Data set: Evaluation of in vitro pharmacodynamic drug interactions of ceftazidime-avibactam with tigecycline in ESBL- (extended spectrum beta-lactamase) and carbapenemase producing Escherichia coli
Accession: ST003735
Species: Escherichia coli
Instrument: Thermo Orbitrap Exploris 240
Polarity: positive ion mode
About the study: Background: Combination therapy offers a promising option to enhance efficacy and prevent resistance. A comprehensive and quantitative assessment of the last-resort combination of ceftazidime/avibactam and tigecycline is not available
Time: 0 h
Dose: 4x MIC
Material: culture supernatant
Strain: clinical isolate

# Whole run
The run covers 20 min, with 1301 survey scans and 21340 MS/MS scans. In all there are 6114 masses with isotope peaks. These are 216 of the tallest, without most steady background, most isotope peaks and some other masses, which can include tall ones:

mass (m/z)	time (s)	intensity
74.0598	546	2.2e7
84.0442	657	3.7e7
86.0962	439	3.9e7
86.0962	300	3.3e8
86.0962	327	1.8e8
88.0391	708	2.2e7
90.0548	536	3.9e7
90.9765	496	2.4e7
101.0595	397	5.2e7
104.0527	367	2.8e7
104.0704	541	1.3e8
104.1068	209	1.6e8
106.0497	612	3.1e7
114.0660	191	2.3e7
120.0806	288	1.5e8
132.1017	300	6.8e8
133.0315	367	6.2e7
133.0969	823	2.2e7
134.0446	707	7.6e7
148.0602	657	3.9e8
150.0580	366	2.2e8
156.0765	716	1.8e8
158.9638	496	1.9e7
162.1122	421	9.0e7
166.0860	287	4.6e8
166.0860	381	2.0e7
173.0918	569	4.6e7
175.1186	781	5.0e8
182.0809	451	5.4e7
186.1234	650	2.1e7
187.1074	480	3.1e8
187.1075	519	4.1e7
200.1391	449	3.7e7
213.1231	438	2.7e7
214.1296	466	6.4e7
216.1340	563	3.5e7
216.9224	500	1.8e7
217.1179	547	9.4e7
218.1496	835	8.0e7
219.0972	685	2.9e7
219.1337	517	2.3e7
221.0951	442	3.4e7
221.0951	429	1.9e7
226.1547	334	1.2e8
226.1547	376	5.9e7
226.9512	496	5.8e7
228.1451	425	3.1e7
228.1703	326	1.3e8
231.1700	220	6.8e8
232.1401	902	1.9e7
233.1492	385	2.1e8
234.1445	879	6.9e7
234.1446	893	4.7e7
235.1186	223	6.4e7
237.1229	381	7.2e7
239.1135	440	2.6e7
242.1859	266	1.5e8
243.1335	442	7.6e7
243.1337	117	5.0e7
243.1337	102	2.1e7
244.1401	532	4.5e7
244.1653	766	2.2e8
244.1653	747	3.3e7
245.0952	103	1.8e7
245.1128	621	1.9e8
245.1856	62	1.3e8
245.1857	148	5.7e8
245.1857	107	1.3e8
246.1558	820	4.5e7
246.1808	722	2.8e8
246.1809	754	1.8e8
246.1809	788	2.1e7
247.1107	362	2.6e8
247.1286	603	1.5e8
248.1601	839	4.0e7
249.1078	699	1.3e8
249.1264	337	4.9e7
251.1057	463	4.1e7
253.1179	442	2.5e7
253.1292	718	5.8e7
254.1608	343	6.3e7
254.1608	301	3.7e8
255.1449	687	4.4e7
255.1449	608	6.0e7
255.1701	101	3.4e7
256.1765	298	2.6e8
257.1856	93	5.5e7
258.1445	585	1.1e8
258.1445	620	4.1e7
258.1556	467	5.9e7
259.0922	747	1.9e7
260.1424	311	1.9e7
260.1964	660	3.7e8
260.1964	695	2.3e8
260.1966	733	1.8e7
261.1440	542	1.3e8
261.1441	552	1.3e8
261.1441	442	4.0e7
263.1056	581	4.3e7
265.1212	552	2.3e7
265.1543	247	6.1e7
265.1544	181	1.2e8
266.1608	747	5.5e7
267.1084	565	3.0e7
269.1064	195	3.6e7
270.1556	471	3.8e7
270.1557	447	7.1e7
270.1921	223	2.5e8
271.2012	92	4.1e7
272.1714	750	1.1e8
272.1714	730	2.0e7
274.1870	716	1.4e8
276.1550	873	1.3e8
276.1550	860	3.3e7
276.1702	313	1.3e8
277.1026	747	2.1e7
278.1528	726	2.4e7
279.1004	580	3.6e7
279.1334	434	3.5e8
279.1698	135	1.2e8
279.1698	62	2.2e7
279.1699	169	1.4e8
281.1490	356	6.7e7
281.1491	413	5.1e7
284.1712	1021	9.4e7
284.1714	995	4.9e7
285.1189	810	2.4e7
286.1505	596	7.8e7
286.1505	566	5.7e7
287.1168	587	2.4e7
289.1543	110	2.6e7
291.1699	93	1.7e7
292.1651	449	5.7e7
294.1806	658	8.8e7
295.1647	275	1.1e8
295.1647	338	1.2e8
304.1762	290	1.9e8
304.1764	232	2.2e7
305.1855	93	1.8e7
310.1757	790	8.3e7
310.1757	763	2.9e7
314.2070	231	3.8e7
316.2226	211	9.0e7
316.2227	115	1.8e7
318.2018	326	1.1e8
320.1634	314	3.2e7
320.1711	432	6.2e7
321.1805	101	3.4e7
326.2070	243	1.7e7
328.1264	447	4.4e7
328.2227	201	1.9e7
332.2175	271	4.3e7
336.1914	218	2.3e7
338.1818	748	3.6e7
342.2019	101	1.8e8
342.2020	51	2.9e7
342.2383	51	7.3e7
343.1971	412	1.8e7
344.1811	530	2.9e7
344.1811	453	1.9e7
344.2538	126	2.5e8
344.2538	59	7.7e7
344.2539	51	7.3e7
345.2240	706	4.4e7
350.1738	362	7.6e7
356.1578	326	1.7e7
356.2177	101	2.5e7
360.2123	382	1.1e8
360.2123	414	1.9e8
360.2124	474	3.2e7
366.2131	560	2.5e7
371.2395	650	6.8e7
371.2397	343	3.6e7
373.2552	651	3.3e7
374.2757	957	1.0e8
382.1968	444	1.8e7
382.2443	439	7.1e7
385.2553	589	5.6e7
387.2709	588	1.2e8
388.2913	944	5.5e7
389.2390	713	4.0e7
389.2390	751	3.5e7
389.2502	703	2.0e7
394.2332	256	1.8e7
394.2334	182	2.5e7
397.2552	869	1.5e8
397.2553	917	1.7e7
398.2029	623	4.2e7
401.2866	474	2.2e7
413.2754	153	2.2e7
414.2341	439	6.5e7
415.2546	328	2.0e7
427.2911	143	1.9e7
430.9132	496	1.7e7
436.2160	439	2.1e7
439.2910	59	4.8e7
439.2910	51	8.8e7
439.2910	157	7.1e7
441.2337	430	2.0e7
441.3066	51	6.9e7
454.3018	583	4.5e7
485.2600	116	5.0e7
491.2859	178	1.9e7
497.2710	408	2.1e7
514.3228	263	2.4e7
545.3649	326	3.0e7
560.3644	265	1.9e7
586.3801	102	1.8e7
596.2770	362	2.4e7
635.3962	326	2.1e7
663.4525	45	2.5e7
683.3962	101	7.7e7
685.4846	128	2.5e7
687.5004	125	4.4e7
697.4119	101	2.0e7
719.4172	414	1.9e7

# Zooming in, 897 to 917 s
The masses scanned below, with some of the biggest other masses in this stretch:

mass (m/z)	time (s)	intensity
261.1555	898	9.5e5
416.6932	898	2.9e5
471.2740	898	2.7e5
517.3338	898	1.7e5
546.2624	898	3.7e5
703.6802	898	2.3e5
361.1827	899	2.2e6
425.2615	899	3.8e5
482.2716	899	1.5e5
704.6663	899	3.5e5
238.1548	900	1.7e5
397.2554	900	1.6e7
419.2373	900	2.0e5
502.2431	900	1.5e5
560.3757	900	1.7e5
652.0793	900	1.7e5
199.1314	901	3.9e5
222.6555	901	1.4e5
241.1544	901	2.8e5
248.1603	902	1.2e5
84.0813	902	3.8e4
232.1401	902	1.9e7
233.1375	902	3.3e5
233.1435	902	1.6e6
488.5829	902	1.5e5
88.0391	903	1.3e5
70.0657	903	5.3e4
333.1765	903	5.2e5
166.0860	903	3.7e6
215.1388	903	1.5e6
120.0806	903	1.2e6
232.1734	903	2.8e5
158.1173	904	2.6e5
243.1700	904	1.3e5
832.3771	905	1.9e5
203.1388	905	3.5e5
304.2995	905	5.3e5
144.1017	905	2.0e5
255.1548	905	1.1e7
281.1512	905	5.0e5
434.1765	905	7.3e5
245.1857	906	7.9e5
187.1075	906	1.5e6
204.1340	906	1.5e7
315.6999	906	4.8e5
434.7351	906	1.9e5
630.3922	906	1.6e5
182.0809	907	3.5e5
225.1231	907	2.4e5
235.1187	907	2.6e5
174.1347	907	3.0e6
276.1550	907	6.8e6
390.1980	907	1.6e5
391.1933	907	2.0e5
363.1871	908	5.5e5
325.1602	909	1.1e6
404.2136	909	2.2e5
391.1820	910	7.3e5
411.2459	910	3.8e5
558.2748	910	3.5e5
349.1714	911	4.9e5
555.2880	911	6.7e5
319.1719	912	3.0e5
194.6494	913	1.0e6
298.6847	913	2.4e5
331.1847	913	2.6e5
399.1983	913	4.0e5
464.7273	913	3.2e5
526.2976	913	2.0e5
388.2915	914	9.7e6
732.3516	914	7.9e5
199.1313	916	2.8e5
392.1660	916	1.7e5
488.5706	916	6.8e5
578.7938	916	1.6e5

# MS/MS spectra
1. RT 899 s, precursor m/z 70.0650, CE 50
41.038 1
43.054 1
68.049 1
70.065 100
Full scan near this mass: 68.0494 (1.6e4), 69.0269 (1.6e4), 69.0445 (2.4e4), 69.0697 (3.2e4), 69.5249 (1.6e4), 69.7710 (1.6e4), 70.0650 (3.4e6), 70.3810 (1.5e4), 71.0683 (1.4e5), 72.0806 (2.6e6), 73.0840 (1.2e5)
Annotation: Ion formula C4H8N+; adduct and structure open.
Assigned peaks: 41.038 = C3H5+ loss of CH3N; 43.054 = C3H7+ loss of HCN; 70.065 = C4H8N+ (precursor)

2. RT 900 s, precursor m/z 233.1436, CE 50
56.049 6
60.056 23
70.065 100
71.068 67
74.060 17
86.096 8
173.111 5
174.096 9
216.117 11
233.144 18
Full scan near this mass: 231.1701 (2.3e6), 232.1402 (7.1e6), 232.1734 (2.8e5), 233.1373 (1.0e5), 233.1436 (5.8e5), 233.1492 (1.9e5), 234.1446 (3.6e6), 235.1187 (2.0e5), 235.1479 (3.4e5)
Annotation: Tentatively Arginylglycine, N=C(N)NCCCC(N)C(=O)NCC(=O)O or a related isomer (C8H17N5O3, [M+H]+). Class: Carboxylic acids and derivatives. The selected precursor is its M+1 isotope peak.

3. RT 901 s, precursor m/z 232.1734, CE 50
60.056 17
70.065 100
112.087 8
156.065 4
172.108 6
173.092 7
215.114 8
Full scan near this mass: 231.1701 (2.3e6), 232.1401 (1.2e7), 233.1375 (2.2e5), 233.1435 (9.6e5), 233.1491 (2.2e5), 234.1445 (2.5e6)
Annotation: Ion C11H23N2O3+, likely [M+H]+ of C11H22N2O3; structure open. Class: Carboxylic acids and derivatives. The selected precursor is its M+1 isotope peak. The spectrum may be mixed.

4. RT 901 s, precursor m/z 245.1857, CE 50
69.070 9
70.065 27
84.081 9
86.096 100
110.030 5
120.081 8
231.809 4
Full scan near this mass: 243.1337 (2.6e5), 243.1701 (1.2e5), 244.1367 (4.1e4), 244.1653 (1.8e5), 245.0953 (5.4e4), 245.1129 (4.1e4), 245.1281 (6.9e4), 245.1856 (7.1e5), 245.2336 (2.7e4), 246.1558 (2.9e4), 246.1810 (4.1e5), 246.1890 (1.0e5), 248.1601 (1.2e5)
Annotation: Tentatively H-Leu-Ile-OH, CCC(C)C(NC(=O)C(N)CC(C)C)C(=O)O or a related isomer (C12H24N2O3, [M+H]+). Class: Carboxylic acids and derivatives.
Assigned peaks: 69.070 = C5H9+; 70.065 = C4H8N+; 84.081 = C5H10N+; 86.096 = C5H12N+; 120.081 = C8H10N+

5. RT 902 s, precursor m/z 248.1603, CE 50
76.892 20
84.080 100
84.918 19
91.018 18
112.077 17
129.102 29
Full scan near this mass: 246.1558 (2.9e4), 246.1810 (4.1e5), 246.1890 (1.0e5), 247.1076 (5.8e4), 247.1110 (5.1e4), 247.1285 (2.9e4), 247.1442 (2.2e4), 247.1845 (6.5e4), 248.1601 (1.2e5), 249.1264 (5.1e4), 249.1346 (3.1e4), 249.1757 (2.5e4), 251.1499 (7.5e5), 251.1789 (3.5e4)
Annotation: Ion C10H22N3O4+, likely [M+H]+ of C10H21N3O4; structure open. Class: Carboxylic acids and derivatives. This scan alone may not settle the call.
Candidates for C10H21N3O4 [M+H]+, with the chance of each: Thr-Lys, CC(O)C(N)C(=O)NC(CCCCN)C(=O)O: 0.13; none of these: 0.87
Assigned peaks: 84.080 = C5H10N+; 129.102 = C6H13N2O+

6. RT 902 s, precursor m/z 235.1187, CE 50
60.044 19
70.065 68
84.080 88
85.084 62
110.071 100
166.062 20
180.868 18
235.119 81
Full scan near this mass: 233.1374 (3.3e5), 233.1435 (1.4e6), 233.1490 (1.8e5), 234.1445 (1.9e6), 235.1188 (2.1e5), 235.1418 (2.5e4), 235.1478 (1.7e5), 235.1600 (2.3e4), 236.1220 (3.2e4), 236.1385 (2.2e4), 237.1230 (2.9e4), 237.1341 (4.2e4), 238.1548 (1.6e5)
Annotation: [M+H]+ of C11H14N4O2, probably Cyclo(his-pro), O=C1C(Cc2cnc[nH]2)N=C(O)C2CCCN12. Class: Carboxylic acids and derivatives. The spectrum may be mixed.
Candidates for C11H14N4O2 [M+H]+, with the chance of each: Cyclo(his-pro), O=C1C(Cc2cnc[nH]2)N=C(O)C2CCCN12: 0.87; none of these: 0.13
Assigned peaks: 60.044 = C2H6NO+; 70.065 = C4H8N+ pyrrolinium (proline/pyrrolidine immonium); 84.080 = C5H10N+; 110.071 = C5H8N3+ histidine immonium; 235.119 = C11H15N4O2+ (precursor)

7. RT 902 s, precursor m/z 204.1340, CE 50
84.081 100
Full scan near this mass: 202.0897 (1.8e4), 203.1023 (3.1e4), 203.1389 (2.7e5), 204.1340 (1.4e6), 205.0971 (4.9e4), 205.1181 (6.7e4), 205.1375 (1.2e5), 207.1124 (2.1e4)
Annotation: Tentatively lysylglycine, NCCCCC(N)C(=O)NCC(=O)O or a related isomer (C8H17N3O3, [M+H]+). Class: Carboxylic acids and derivatives.
Assigned peaks: 84.081 = C5H10N+

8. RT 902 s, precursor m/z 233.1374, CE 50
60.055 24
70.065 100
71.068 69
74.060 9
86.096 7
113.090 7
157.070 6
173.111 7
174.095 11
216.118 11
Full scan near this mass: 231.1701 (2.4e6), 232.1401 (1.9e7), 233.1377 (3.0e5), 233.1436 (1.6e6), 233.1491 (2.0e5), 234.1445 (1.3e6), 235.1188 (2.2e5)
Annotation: By mass alone: 86.096 C5H12N+, 74.060 C3H8NO+, 70.065 C4H8N+. The spectrum may be mixed.

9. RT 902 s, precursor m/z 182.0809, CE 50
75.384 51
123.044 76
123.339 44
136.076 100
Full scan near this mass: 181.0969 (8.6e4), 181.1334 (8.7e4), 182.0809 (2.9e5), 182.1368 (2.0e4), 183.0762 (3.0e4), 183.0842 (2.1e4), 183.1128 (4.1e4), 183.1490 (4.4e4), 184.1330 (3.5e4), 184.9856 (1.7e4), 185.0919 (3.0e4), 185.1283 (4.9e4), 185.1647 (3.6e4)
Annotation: Ion C9H12NO3+, likely [M+H]+ of C9H11NO3; structure open. This scan alone may not settle the call.
Candidates for C9H11NO3 [M+H]+, with the chance of each: Tyrosine, NC(Cc1ccc(O)cc1)C(=O)O: 0.39; 3-Hydroxyphenylalanine, NC(Cc1cccc(O)c1)C(=O)O: 0.05; Adrenalone, CNCC(=O)c1ccc(O)c(O)c1: 0.05; none of these: 0.51
Assigned peaks: 123.044 = C7H7O2+ loss of C2H5NO; 136.076 = C8H10NO+ loss of CH2O2

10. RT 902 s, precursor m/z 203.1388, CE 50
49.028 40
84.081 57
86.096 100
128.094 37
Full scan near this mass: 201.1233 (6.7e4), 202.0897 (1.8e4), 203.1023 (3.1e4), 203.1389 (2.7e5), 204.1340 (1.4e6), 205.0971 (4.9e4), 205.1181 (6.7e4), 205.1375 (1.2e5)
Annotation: Ion formula C9H19N2O3+; adduct and structure open.
Candidates for C9H18N2O3 [M+H]+, with the chance of each: Leu-ala, CC(C)CC(N)C(=O)NC(C)C(=O)O: 0.13; H-ile-ala-oh, CCC(C)C(N)C(=O)NC(C)C(=O)O: 0.03; none of these: 0.84
Assigned peaks: 49.028 = CH5O2+; 84.081 = C5H10N+; 86.096 = C5H12N+

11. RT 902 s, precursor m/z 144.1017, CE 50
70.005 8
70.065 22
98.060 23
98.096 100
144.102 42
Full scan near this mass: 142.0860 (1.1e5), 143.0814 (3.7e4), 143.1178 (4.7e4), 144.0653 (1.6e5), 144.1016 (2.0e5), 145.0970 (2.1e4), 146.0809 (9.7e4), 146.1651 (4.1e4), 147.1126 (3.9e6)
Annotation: Ion formula C7H14NO2+; adduct and structure open. Class: Carboxylic acids and derivatives.
Assigned peaks: 70.065 = C4H8N+ loss of C3H6O2; 98.060 = C5H8NO+ loss of C2H6O; 98.096 = C6H12N+ loss of CH2O2; 144.102 = C7H14NO2+ (precursor)

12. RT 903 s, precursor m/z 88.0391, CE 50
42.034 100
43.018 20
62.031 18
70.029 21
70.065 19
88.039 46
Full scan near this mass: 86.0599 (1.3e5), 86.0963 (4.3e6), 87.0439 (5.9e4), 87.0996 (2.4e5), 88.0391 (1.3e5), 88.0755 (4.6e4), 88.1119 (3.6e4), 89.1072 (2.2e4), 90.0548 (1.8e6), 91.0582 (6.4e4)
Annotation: Ion C3H6NO2+, likely [M+H]+ of C3H5NO2; structure open. Class: Carboxylic acids and derivatives.
Candidates for C3H5NO2 [M+H]+, with the chance of each: Dehydroalanine, C=C(N)C(=O)O: 0.26; aziridine-2-carboxylic acid, O=C(O)C1CN1: 0.07; none of these: 0.67
Assigned peaks: 42.034 = C2H4N+ loss of CH2O2; 43.018 = C2H3O+ loss of CH3NO; 70.029 = C3H4NO+ loss of H2O; 88.039 = C3H6NO2+ (precursor)

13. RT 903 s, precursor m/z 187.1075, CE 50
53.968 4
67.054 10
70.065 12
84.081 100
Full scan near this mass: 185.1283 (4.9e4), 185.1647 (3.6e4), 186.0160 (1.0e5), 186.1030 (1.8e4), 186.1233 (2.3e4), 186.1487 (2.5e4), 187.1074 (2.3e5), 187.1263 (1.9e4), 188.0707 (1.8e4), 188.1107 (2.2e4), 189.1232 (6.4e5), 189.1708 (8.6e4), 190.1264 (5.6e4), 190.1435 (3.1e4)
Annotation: Ion formula C8H15N2O3+; adduct and structure open. Class: Carboxylic acids and derivatives.
Assigned peaks: 67.054 = C5H7+; 70.065 = C4H8N+; 84.081 = C5H10N+

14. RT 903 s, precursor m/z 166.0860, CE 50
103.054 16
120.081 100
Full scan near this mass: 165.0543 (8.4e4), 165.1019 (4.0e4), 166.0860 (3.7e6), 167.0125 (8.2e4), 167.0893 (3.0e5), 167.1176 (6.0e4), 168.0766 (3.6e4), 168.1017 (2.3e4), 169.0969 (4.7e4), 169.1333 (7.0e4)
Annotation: [M+H]+, C9H11NO2, NC(Cc1ccccc1)C(=O)O, Phenylalanine [level 2]. Compound class: Organic acids and derivatives > Carboxylic acids and derivatives.
Assigned peaks: 103.054 = C8H7+ loss of CH5NO2; 120.081 = C8H10N+ loss of CH2O2

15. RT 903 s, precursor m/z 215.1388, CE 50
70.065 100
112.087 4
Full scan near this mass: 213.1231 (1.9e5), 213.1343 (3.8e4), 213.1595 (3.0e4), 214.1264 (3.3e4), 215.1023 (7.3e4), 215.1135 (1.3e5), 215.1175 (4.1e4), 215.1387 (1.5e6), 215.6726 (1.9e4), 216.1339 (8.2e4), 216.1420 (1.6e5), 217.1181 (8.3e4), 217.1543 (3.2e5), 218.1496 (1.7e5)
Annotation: Ion C10H19N2O3+, likely [M+H]+ of C10H18N2O3; structure open. Class: Carboxylic acids and derivatives.
Candidates for C10H18N2O3 [M+H]+, with the chance of each: H-Pro-Val-OH, CC(C)C(NC(=O)C1CCCN1)C(=O)O: 0.15; none of these: 0.85
Assigned peaks: 70.065 = C4H8N+

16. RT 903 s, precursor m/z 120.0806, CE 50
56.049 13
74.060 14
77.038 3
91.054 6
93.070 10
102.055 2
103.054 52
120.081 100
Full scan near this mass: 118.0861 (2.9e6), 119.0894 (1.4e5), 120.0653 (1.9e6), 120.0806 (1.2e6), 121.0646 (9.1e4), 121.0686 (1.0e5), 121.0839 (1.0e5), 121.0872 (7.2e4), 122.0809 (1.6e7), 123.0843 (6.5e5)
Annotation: Ion formula C8H10N+; adduct and structure open. Possibly formed in the source.
Assigned peaks: 56.049 = C3H6N+ loss of C5H4; 77.038 = C6H5+ loss of C2H5N; 91.054 = C7H7+ loss of CH3N; 93.070 = C7H9+ loss of HCN; 103.054 = C8H7+ loss of NH3; 120.081 = C8H10N+ (precursor)

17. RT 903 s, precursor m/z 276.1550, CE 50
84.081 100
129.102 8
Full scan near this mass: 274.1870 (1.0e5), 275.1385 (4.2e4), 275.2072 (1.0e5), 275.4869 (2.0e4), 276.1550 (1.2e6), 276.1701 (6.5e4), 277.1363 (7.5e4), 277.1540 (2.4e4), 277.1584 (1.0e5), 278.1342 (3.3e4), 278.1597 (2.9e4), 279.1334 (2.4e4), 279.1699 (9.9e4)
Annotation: Tentatively lysylglutamic acid, NCCCCC(N)C(=O)NC(CCC(=O)O)C(=O)O or a related isomer (C11H21N3O5, [M+H]+). Class: Carboxylic acids and derivatives.
Assigned peaks: 84.081 = C5H10N+; 129.102 = C6H13N2O+

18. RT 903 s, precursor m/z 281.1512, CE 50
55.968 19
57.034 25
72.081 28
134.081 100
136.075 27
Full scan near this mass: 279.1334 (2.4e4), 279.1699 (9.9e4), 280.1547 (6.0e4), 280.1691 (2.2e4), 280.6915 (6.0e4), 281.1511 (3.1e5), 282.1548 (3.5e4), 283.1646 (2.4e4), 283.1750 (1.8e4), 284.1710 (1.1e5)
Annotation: By mass alone: 134.081 C5H12NO3+, 72.081 C4H10N+, 57.034 C3H5O+.

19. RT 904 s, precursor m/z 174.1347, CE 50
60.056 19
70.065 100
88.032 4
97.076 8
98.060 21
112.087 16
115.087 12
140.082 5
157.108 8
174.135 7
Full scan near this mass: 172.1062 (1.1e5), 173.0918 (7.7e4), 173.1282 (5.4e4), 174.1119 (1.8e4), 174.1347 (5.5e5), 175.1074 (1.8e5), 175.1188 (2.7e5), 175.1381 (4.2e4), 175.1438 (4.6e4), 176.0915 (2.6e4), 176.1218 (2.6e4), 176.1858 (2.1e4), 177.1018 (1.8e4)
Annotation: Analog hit: Arginine | N=C(N)NCCCC(N)C(=O)O | [M+H]+ | delta -0.9840 | +HN -O. 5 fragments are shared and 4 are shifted. That gives C6H15N5O ([M+H]+). Treat the relationship as a lead only.
Assigned peaks: 70.065 = C4H8N+; 97.076 = C5H9N2+ loss of CH7N3O; 112.087 = C5H10N3+ loss of CH6N2O; 115.087 = C5H11N2O+ loss of CH5N3; 157.108 = C6H13N4O+ loss of NH3; 174.135 = C6H16N5O+ (precursor)

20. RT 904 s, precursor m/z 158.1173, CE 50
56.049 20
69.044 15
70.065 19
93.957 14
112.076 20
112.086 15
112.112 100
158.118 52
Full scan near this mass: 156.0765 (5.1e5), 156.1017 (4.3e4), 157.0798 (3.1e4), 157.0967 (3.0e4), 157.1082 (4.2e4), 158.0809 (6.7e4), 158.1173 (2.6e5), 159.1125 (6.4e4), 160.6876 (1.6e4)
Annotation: Ion C8H16NO2+, likely [M+H]+ of C8H15NO2; structure open. Class: Carboxylic acids and derivatives.
Assigned peaks: 56.049 = C3H6N+; 70.065 = C4H8N+ loss of C4H8O2; 112.076 = C6H10NO+ loss of C2H6O; 112.112 = C7H14N+ loss of CH2O2; 158.118 = C8H16NO2+ (precursor)

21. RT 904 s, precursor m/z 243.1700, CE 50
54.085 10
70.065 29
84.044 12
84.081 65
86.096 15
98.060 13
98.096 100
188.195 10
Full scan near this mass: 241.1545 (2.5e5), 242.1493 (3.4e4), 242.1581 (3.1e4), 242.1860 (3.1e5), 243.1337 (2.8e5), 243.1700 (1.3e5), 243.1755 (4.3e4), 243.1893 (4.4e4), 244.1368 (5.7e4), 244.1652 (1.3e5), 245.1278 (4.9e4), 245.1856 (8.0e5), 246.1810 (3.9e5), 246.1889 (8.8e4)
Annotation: Ion formula C12H23N2O3+; adduct and structure open.
Assigned peaks: 70.065 = C4H8N+; 84.044 = C4H6NO+; 84.081 = C5H10N+; 86.096 = C5H12N+; 98.060 = C5H8NO+; 98.096 = C6H12N+

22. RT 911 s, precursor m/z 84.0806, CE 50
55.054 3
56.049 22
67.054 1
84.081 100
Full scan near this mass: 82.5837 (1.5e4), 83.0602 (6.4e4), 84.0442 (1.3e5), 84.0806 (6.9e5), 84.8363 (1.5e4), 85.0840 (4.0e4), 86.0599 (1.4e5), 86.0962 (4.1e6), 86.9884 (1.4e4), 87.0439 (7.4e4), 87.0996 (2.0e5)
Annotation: Ion formula C5H10N+; adduct and structure open. Possibly formed in the source.
Assigned peaks: 55.054 = C4H7+ loss of CH3N; 56.049 = C3H6N+ loss of C2H4; 67.054 = C5H7+ loss of NH3; 84.081 = C5H10N+ (precursor)

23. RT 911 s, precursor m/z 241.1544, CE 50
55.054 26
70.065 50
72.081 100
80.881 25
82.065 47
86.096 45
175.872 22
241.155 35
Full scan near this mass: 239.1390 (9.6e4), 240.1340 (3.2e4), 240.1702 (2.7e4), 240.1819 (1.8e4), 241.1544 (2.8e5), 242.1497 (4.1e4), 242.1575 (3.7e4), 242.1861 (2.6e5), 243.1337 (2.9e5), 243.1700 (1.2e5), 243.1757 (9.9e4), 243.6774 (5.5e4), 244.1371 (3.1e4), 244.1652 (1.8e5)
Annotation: Ion formula C12H21N2O3+; adduct and structure open. Class: Carboxylic acids and derivatives.
Assigned peaks: 55.054 = C4H7+; 70.065 = C4H8N+; 72.081 = C4H10N+; 82.065 = C5H8N+; 86.096 = C5H12N+; 241.155 = C12H21N2O3+ (precursor)

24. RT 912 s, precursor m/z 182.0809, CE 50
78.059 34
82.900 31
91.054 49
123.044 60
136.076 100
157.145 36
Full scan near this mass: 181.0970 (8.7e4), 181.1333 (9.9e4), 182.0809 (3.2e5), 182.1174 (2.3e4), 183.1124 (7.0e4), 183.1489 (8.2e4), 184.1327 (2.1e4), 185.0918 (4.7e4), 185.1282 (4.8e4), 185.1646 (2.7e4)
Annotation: Ion C9H12NO3+, likely [M+H]+ of C9H11NO3; structure open.
Assigned peaks: 91.054 = C7H7+ loss of C2H5NO3; 123.044 = C7H7O2+ loss of C2H5NO; 136.076 = C8H10NO+ loss of CH2O2

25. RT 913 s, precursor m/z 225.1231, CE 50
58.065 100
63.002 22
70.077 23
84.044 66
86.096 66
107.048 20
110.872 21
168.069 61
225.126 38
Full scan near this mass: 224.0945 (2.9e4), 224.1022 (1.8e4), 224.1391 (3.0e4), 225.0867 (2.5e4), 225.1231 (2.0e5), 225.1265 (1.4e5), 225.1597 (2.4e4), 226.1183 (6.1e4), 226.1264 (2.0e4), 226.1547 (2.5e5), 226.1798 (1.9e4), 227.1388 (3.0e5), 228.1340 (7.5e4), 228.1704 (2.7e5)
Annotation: Ion formula C11H17N2O3+; adduct and structure open.
Assigned peaks: 58.065 = C3H8N+; 84.044 = C4H6NO+; 86.096 = C5H12N+; 107.048 = C7H7O+

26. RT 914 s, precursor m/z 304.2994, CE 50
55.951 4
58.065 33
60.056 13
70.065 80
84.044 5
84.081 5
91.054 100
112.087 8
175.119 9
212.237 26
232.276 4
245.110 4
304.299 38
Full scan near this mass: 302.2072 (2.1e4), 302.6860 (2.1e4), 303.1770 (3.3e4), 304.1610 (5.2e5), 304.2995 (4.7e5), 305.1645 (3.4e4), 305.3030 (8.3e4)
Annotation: Benzododecinium, CCCCCCCCCCCC[N+](C)(C)Cc1ccccc1 or a close isomer (C21H38N, [M]+). Class: Benzene and substituted derivatives.
Assigned peaks: 58.065 = C3H8N+; 70.065 = C4H8N+; 84.081 = C5H10N+; 91.054 = C7H7+; 212.237 = C14H30N+ loss of C7H8; 304.299 = C21H38N+ (precursor)

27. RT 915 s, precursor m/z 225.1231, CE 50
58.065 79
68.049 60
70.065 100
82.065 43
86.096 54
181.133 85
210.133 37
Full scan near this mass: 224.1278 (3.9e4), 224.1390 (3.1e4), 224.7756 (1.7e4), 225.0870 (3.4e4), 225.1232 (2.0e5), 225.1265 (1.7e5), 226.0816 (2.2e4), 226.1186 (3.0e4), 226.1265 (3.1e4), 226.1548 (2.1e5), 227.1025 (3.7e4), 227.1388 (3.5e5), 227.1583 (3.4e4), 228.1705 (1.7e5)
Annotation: Ion formula C11H17N2O3+; adduct and structure open.
Assigned peaks: 58.065 = C3H8N+; 68.049 = C4H6N+; 70.065 = C4H8N+; 82.065 = C5H8N+; 86.096 = C5H12N+; 181.133 = C10H17N2O+ loss of CO2

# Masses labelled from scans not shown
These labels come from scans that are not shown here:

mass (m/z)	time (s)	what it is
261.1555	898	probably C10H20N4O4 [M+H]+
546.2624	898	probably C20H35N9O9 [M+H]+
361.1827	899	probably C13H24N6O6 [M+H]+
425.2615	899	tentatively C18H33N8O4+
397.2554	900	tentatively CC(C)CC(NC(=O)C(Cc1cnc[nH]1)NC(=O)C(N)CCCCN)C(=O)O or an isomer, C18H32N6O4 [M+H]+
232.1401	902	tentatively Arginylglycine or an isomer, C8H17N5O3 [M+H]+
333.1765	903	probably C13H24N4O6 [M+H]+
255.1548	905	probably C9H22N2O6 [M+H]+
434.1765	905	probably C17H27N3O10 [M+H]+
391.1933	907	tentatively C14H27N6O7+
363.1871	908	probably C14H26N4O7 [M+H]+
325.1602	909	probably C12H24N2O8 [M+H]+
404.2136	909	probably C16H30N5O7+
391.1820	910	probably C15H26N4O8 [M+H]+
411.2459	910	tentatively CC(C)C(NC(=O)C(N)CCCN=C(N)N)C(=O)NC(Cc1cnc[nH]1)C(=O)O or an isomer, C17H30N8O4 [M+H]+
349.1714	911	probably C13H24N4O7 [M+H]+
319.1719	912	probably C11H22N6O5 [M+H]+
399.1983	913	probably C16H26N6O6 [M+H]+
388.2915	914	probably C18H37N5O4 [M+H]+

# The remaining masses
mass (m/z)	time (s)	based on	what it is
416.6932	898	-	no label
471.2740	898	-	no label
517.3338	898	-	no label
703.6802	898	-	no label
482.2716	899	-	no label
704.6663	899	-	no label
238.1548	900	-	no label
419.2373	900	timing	probably [M+Na]+ of the molecule that gives 397.2554 (C18H32N6O4)
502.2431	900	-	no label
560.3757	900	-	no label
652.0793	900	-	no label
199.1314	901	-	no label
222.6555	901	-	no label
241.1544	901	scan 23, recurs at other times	C12H21N2O3+ (perhaps background, or a peak's tail)
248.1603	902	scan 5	probably C10H21N3O4 [M+H]+
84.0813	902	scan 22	C5H10N+
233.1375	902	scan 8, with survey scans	probably an isotope peak of 232.1401
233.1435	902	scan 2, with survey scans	probably an isotope peak of 232.1401
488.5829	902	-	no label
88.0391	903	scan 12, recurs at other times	probably C3H5NO2 [M+H]+ (perhaps background, or a peak's tail)
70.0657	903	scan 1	C4H8N+
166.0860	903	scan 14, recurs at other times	putatively Phenylalanine, C9H11NO2 [M+H]+ (perhaps background, or a peak's tail)
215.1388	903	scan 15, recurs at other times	probably C10H18N2O3 [M+H]+ (perhaps background, or a peak's tail)
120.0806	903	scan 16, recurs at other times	C8H10N+ (perhaps background, or a peak's tail)
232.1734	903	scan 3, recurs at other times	perhaps an isotope peak of C11H23N2O3+ (perhaps background, or a peak's tail)
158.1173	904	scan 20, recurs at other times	probably C8H15NO2 [M+H]+ (perhaps background, or a peak's tail)
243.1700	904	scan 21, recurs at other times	C12H23N2O3+ (perhaps background, or a peak's tail)
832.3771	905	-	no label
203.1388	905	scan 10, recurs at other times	C9H19N2O3+ (perhaps background, or a peak's tail)
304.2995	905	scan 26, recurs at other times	Benzododecinium or an isomer, C21H38N [M]+, usually a lab contaminant (perhaps background, or a peak's tail)
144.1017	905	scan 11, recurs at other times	C7H14NO2+ (perhaps background, or a peak's tail)
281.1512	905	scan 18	no label
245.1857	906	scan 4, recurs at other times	tentatively H-Leu-Ile-OH or an isomer, C12H24N2O3 [M+H]+ (perhaps background, or a peak's tail)
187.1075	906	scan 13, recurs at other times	C8H15N2O3+ (perhaps background, or a peak's tail)
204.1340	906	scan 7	tentatively lysylglycine or an isomer, C8H17N3O3 [M+H]+
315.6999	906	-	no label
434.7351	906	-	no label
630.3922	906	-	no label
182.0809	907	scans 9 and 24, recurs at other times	probably C9H11NO3 [M+H]+ (perhaps background, or a peak's tail)
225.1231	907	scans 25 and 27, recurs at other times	C11H17N2O3+ (perhaps background, or a peak's tail)
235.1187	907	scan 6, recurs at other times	likely Cyclo(his-pro), C11H14N4O2 [M+H]+ (the spectrum may be mixed) (perhaps background, or a peak's tail)
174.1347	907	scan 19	probably C6H15N5O [M+H]+
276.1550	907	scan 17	tentatively lysylglutamic acid or an isomer, C11H21N3O5 [M+H]+
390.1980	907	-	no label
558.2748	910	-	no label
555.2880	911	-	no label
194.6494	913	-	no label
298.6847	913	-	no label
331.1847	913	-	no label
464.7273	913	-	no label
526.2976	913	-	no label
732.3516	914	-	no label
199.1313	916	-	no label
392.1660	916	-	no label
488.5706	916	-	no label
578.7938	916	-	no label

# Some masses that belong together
- At 900 s, 2 masses probably come from one molecule, tentatively CC(C)CC(NC(=O)C(Cc1cnc[nH]1)NC(=O)C(N)CCCCN)C(=O)O or an isomer (C18H32N6O4): 397.2554 [M+H]+ and 419.2373 [M+Na]+.